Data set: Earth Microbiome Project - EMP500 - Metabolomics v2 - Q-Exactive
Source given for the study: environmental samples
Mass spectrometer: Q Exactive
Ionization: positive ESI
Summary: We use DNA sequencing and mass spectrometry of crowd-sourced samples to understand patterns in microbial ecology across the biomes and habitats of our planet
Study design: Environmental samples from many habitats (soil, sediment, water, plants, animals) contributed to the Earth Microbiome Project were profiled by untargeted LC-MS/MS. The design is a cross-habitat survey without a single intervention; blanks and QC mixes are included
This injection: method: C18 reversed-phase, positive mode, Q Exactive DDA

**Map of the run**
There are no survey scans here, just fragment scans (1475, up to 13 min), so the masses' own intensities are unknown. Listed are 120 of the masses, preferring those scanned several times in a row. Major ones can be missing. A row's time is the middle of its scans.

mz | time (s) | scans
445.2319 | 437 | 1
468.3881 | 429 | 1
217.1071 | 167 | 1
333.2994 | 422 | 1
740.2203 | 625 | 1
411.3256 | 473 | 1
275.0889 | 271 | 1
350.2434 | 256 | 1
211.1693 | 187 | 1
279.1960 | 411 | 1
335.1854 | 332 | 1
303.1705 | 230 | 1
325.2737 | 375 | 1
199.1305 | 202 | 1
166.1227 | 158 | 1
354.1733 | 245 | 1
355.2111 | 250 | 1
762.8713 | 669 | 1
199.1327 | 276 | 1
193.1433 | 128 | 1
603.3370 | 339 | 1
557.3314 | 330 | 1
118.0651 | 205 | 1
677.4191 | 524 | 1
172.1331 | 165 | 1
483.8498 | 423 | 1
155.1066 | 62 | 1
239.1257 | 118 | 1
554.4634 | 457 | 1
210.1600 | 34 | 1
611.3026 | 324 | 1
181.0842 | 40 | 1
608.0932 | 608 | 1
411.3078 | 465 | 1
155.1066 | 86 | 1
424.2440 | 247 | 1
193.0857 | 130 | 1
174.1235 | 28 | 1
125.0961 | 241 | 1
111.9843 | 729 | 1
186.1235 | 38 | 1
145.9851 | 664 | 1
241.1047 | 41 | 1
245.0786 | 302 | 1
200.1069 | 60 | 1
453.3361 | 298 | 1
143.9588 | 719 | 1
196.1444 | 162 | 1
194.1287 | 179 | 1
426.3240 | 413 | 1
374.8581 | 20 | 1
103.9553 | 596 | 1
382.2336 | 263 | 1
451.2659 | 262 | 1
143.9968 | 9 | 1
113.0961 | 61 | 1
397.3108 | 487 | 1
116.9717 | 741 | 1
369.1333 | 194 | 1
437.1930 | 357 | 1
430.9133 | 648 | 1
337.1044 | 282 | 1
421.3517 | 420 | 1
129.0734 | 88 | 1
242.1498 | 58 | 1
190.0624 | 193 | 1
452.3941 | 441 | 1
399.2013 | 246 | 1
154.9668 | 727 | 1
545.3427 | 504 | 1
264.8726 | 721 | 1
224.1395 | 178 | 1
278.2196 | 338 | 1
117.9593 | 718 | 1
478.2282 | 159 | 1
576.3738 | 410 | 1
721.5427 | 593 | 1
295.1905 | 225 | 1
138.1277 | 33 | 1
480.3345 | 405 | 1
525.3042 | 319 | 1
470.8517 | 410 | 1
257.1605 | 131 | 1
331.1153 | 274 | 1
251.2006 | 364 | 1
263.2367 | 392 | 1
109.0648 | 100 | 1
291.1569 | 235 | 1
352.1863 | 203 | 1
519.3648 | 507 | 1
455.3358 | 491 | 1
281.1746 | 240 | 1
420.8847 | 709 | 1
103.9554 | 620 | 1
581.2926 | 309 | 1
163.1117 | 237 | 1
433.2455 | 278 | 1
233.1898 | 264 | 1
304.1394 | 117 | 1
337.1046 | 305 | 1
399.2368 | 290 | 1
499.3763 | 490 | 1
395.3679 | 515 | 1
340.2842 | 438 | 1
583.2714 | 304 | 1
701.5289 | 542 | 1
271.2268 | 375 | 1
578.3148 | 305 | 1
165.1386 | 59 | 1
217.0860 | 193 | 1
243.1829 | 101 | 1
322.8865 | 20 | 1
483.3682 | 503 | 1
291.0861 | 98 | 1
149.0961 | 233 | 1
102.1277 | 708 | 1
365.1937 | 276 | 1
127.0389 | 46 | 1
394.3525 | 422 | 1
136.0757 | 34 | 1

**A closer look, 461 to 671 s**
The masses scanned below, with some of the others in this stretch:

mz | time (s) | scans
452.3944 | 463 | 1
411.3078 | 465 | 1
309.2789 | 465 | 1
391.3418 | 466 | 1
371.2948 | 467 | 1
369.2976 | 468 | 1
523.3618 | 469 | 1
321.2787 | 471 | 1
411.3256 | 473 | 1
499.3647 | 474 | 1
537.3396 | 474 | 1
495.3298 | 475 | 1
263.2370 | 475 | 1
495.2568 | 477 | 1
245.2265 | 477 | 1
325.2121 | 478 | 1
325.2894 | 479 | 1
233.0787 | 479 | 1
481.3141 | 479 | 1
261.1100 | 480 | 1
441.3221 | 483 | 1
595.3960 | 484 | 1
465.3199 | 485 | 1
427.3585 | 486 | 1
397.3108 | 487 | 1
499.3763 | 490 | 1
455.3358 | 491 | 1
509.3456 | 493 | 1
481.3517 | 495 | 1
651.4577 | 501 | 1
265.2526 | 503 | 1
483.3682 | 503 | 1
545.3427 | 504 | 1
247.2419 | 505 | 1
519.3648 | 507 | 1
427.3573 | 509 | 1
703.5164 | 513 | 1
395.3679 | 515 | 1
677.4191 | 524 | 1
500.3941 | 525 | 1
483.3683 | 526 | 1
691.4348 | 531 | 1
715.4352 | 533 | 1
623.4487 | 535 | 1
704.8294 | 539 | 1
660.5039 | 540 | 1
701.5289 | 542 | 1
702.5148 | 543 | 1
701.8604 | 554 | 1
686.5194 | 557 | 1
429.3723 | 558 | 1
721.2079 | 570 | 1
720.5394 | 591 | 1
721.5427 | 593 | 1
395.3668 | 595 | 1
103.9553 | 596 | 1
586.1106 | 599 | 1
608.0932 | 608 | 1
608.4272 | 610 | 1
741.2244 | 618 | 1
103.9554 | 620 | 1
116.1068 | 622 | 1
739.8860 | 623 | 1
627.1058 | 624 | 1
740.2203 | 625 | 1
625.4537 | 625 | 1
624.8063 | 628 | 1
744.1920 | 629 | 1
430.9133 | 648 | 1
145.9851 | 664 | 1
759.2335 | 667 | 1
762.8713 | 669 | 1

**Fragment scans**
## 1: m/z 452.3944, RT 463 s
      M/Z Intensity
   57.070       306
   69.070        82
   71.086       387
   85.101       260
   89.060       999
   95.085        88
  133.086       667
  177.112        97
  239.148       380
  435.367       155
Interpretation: Tentatively CCCCCCCCCCCCCCOCCOCCOCCOCCOCCO or a related isomer (C24H50O6, [M+NH4]+). (p = 0.54). Class: Organooxygen compounds.
Annotated peaks:
57.070 C4H9+
69.070 C5H9+
71.086 C5H11+
85.101 C6H13+
95.085 C7H11+
239.148 C10H23O6+
435.367 C24H51O6+ loss of NH3

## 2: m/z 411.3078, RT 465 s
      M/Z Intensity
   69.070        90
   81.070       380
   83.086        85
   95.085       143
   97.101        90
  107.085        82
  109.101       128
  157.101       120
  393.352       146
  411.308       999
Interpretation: Fragments with one fitting formula: 157.101 C12H13+, 109.101 C8H13+, 107.085 C8H11+, 97.101 C7H13+, 95.085 C7H11+, 83.086 C6H11+, 81.070 C6H9+, 69.070 C5H9+. No confident formula. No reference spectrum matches.

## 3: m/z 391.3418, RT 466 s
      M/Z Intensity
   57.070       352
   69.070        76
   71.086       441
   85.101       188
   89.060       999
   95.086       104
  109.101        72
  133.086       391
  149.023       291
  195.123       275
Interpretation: Tentatively 2-[2-[2-(2-tetradecoxyethoxy)ethoxy]ethoxy]ethanol, CCCCCCCCCCCCCCOCCOCCOCCOCCO or a related isomer (C22H46O5, [M+H]+). (p = 0.64).
Annotated peaks:
57.070 C4H9+
69.070 C5H9+
71.086 C5H11+
85.101 C6H13+
95.086 C7H11+
109.101 C8H13+
195.123 C8H19O5+

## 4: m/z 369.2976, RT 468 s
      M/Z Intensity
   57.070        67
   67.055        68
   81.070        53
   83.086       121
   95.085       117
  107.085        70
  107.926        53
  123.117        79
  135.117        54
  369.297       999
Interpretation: Best ion formula, uncertain: C20H42NaO4+. Another ion of the same compound would help confirm this. (p = 0.70).
Annotated peaks:
57.070 C4H9+
67.055 C5H7+
81.070 C6H9+
83.086 C6H11+
95.085 C7H11+
107.085 C8H11+
123.117 C9H15+
135.117 C10H15+
369.297 precursor

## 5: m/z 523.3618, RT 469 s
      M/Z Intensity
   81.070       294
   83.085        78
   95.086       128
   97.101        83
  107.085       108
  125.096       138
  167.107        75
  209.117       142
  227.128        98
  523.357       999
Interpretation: Fragments with one fitting formula: 125.096 C8H13O+, 107.085 C8H11+, 97.101 C7H13+, 95.086 C7H11+, 83.085 C6H11+, 81.070 C6H9+. Tentative formulas, best first: C30H51O7+, score 0.48. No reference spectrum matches.

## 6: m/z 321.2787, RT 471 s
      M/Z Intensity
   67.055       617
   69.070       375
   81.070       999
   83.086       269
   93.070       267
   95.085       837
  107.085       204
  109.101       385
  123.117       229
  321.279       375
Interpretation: Tentatively the lipid FA 20:2;O methyl ester (C21H38O3, [M+H-H2O]+). (p = 0.83).
Annotated peaks:
67.055 C5H7+
69.070 C5H9+
81.070 C6H9+
83.086 C6H11+
93.070 C7H9+
95.085 C7H11+
107.085 C8H11+
109.101 C8H13+
123.117 C9H15+
321.279 precursor

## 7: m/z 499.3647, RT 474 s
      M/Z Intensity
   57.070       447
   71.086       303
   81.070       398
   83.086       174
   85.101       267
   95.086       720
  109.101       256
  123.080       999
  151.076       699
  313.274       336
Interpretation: Best ion formula, uncertain: C28H51O7+.
Annotated peaks:
57.070 C4H9+
71.086 C5H11+
81.070 C6H9+
83.086 C6H11+
85.101 C6H13+
95.086 C7H11+
109.101 C8H13+
123.080 C8H11O+
151.076 C9H11O2+
313.274 C19H37O3+

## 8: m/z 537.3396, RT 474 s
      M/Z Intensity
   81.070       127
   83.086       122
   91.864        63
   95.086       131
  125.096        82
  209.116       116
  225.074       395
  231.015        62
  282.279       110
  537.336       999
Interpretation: Fragments with one fitting formula: 125.096 C8H13O+, 95.086 C7H11+, 83.086 C6H11+, 81.070 C6H9+. No confident formula. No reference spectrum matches.

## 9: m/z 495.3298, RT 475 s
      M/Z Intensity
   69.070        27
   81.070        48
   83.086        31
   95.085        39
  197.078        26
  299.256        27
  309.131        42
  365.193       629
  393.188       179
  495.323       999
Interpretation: Fragments with one fitting formula: 95.085 C7H11+, 81.070 C6H9+. No confident formula. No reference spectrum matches.

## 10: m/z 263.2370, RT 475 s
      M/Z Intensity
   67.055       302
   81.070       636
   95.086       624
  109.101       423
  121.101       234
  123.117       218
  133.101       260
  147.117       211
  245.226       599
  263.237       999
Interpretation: The ion is C18H31O+. (p = 1.00).
Annotated peaks:
67.055 C5H7+
81.070 C6H9+
95.086 C7H11+
109.101 C8H13+
121.101 C9H13+
123.117 C9H15+
133.101 C10H13+
147.117 C11H15+
245.226 C18H29+ loss of H2O
263.237 precursor

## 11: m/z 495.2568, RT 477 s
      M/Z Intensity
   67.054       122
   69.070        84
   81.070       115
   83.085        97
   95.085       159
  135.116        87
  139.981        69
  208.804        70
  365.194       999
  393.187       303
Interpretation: C24H40NaO9+; most likely C24H40O9 as [M+Na]+. No structure assigned. Another ion of the same compound would help confirm this. (p = 0.72).
Annotated peaks:
67.054 C5H7+
69.070 C5H9+
81.070 C6H9+
83.085 C6H11+
95.085 C7H11+
135.116 C10H15+
365.194 C18H30NaO6+

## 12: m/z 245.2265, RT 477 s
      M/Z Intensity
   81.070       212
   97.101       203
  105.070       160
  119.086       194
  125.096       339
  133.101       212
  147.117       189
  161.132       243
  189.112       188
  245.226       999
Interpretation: The ion is C18H29+. (p = 1.00).
Annotated peaks:
81.070 C6H9+
97.101 C7H13+
105.070 C8H9+
119.086 C9H11+
133.101 C10H13+
147.117 C11H15+ loss of C7H14
161.132 C12H17+ loss of C6H12
245.226 precursor
Possible structures for C18H30O [M+H-H2O]+ (probability):
octadeca-7,9,12,15-tetraen-6-ol, CCC=CCC=CCC=CC=CC(O)CCCCC 44%
octadeca-3,6,10,12-tetraen-9-ol, CCC=CCC=CCC(O)C=CC=CCCCCC 6%
octadeca-4,6,9,12-tetraen-3-ol, CCCCCC=CCC=CCC=CC=CC(O)CC 4%
other 46%

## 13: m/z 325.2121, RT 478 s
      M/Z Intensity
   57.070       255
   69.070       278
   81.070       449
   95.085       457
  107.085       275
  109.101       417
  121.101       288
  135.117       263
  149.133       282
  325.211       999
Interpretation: Fragments with one fitting formula: 149.133 C11H17+, 135.117 C10H15+, 121.101 C9H13+, 109.101 C8H13+, 107.085 C8H11+, 95.085 C7H11+, 81.070 C6H9+, 69.070 C5H9+, 57.070 C4H9+. No confident formula. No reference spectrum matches.

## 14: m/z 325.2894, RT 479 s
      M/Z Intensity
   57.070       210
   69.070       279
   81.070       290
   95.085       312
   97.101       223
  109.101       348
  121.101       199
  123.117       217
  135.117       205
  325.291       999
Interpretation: Tentative formulas, best first: C24H37+, score 0.80. Assuming C24H37+: fragments: 135.117 C10H15+, 123.117 C9H15+, 121.101 C9H13+, 109.101 C8H13+, 97.101 C7H13+, 95.085 C7H11+, 81.070 C6H9+, 69.070 C5H9+, 57.070 C4H9+. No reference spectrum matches.

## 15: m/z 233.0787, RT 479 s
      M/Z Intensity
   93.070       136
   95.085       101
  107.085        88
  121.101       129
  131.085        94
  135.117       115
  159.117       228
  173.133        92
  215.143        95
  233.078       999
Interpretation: Best ion formula, uncertain: C11H14NaO4+. The call may need more than this one scan. (p = 0.72).
Annotated peaks:
93.070 C7H9+
95.085 C7H11+
107.085 C8H11+
121.101 C9H13+
131.085 C10H11+
233.078 precursor

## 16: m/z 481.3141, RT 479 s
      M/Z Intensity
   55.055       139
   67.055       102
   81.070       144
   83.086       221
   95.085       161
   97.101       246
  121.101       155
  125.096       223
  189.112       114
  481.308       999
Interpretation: Fragments with one fitting formula: 125.096 C8H13O+, 121.101 C9H13+, 97.101 C7H13+, 95.085 C7H11+, 83.086 C6H11+, 81.070 C6H9+, 67.055 C5H7+, 55.055 C4H7+. No confident formula. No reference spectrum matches.

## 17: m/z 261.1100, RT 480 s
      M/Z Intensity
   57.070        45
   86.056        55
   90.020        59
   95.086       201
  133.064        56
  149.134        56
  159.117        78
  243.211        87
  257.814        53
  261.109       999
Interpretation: Fragments with one fitting formula: 159.117 C12H15+, 95.086 C7H11+, 57.070 C4H9+. No confident formula. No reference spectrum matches.

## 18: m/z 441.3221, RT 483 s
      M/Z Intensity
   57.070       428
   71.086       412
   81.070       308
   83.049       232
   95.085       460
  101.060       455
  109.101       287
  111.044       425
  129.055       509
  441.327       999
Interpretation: Fragments with one fitting formula: 129.055 C6H9O3+, 111.044 C6H7O2+, 109.101 C8H13+, 101.060 C5H9O2+, 95.085 C7H11+, 83.049 C5H7O+, 81.070 C6H9+, 71.086 C5H11+, 57.070 C4H9+. Tentative formulas, best first: C25H45O6+, score 0.44. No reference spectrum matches.

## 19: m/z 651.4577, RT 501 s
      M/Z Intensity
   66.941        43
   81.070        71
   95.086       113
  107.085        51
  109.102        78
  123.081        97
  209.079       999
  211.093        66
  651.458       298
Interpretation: Fragments with one fitting formula: 123.081 C8H11O+, 109.102 C8H13+, 107.085 C8H11+, 95.086 C7H11+, 81.070 C6H9+. No confident formula. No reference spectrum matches.

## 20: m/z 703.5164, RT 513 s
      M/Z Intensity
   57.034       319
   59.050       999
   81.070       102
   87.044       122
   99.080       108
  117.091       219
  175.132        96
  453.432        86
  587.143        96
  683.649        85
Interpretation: Fragments with one fitting formula: 117.091 C6H13O2+, 99.080 C6H11O+, 87.044 C4H7O2+, 81.070 C6H9+, 59.050 C3H7O+, 57.034 C3H5O+. No confident formula. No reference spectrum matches.

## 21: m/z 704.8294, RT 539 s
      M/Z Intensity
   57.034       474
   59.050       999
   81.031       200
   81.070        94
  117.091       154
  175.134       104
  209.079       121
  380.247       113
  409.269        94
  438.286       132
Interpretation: Fragments with one fitting formula: 117.091 C6H13O2+, 81.070 C6H9+, 59.050 C3H7O+, 57.034 C3H5O+. No confident formula. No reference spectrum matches.

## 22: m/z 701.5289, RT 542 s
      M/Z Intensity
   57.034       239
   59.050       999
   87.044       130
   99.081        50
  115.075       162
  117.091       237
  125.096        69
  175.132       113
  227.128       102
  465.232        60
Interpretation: Fragments with one fitting formula: 125.096 C8H13O+, 117.091 C6H13O2+, 115.075 C6H11O2+, 99.081 C6H11O+, 87.044 C4H7O2+, 59.050 C3H7O+, 57.034 C3H5O+. No confident formula. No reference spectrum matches.

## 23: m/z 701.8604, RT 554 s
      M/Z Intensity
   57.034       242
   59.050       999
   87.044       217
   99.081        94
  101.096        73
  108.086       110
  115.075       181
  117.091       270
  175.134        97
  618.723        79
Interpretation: Fragments with one fitting formula: 117.091 C6H13O2+, 115.075 C6H11O2+, 101.096 C6H13O+, 99.081 C6H11O+, 87.044 C4H7O2+, 59.050 C3H7O+, 57.034 C3H5O+. No confident formula. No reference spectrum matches.

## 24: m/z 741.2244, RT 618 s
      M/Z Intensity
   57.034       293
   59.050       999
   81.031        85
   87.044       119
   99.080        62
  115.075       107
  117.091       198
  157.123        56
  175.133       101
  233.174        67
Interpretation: Tentative formulas, best first: C33H41O19+, score 0.71. If right, neutral C33H40O19, [M+H]+. Assuming C33H41O19+: assigned ions: 233.174 C12H25O4+, 175.133 C9H19O3+, 157.123 C9H17O2+, 117.091 C6H13O2+, 115.075 C6H11O2+, 99.080 C6H11O+, 87.044 C4H7O2+, 59.050 C3H7O+, 57.034 C3H5O+. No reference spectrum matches.

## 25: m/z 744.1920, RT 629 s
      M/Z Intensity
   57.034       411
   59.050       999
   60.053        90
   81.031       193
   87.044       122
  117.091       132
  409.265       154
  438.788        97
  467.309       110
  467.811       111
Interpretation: Fragments with one fitting formula: 117.091 C6H13O2+, 87.044 C4H7O2+, 59.050 C3H7O+, 57.034 C3H5O+. No confident formula. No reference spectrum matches.

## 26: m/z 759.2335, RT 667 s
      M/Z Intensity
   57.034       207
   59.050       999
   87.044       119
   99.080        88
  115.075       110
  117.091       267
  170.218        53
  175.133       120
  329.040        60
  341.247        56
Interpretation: Level 4: C33H42O20 | [M+H]+.
Annotated peaks:
57.034 C3H5O+
59.050 C3H7O+
87.044 C4H7O2+
99.080 C6H11O+
115.075 C6H11O2+
117.091 C6H13O2+
175.133 C9H19O3+
341.247 C23H33O2+

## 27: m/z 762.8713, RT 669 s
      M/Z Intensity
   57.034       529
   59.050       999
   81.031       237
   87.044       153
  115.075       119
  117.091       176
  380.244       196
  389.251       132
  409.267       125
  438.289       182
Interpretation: Fragments with one fitting formula: 117.091 C6H13O2+, 115.075 C6H11O2+, 87.044 C4H7O2+, 59.050 C3H7O+. No confident formula. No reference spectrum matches.

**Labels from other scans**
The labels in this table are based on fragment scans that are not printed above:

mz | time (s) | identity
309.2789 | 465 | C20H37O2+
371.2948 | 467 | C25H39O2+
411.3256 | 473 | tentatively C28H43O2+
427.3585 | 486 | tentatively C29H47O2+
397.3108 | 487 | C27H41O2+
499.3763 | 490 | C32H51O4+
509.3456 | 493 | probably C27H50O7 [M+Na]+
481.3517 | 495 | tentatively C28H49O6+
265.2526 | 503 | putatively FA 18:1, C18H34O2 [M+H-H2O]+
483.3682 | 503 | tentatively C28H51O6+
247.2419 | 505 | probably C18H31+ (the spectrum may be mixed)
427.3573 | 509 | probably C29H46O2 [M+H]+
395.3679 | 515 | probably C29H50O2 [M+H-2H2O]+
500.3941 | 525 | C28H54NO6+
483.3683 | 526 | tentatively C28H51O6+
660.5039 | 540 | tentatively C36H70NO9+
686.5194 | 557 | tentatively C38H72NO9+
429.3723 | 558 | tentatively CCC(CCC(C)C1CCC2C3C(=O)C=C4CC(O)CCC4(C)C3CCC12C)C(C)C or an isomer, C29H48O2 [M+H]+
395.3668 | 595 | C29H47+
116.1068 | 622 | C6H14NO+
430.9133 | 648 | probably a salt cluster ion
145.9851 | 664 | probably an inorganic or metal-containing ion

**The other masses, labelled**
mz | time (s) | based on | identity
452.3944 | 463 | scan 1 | tentatively CCCCCCCCCCCCCCOCCOCCOCCOCCOCCO or an isomer, C24H50O6 [M+NH4]+, usually a lab contaminant
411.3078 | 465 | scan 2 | not assigned
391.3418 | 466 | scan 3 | tentatively 2-[2-[2-(2-tetradecoxyethoxy)ethoxy]ethoxy]ethanol or an isomer, C22H46O5 [M+H]+, usually a lab contaminant
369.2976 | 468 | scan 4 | tentatively C20H42NaO4+
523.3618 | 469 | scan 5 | not assigned
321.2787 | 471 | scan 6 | tentatively FA 20:2;O methyl ester, C21H38O3 [M+H-H2O]+
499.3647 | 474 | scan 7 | tentatively C28H51O7+
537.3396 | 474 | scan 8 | not assigned
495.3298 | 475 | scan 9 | not assigned
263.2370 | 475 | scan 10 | C18H31O+
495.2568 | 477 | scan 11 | probably C24H40O9 [M+Na]+
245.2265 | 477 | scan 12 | C18H29+
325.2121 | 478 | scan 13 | not assigned
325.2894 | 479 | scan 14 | not assigned
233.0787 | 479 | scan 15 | tentatively C11H14NaO4+
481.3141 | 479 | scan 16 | not assigned
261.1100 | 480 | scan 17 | not assigned
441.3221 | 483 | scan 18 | not assigned
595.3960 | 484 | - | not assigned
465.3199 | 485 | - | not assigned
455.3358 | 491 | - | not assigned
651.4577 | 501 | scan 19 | not assigned
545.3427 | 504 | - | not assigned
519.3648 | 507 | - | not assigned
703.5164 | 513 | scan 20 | not assigned
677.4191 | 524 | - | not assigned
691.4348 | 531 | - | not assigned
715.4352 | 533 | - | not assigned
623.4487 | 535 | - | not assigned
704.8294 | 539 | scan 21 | not assigned
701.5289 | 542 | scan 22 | not assigned
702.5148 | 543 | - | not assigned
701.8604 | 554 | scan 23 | not assigned
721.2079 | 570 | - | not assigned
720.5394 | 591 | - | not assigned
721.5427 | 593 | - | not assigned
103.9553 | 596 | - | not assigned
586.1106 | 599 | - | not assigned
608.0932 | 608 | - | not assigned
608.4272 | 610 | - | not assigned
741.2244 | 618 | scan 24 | not assigned
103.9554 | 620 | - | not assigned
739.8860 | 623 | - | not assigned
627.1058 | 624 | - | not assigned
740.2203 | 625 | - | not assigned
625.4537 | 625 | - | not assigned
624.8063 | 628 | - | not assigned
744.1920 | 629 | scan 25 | not assigned
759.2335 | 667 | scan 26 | probably C33H42O20 [M+H]+
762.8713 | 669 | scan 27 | not assigned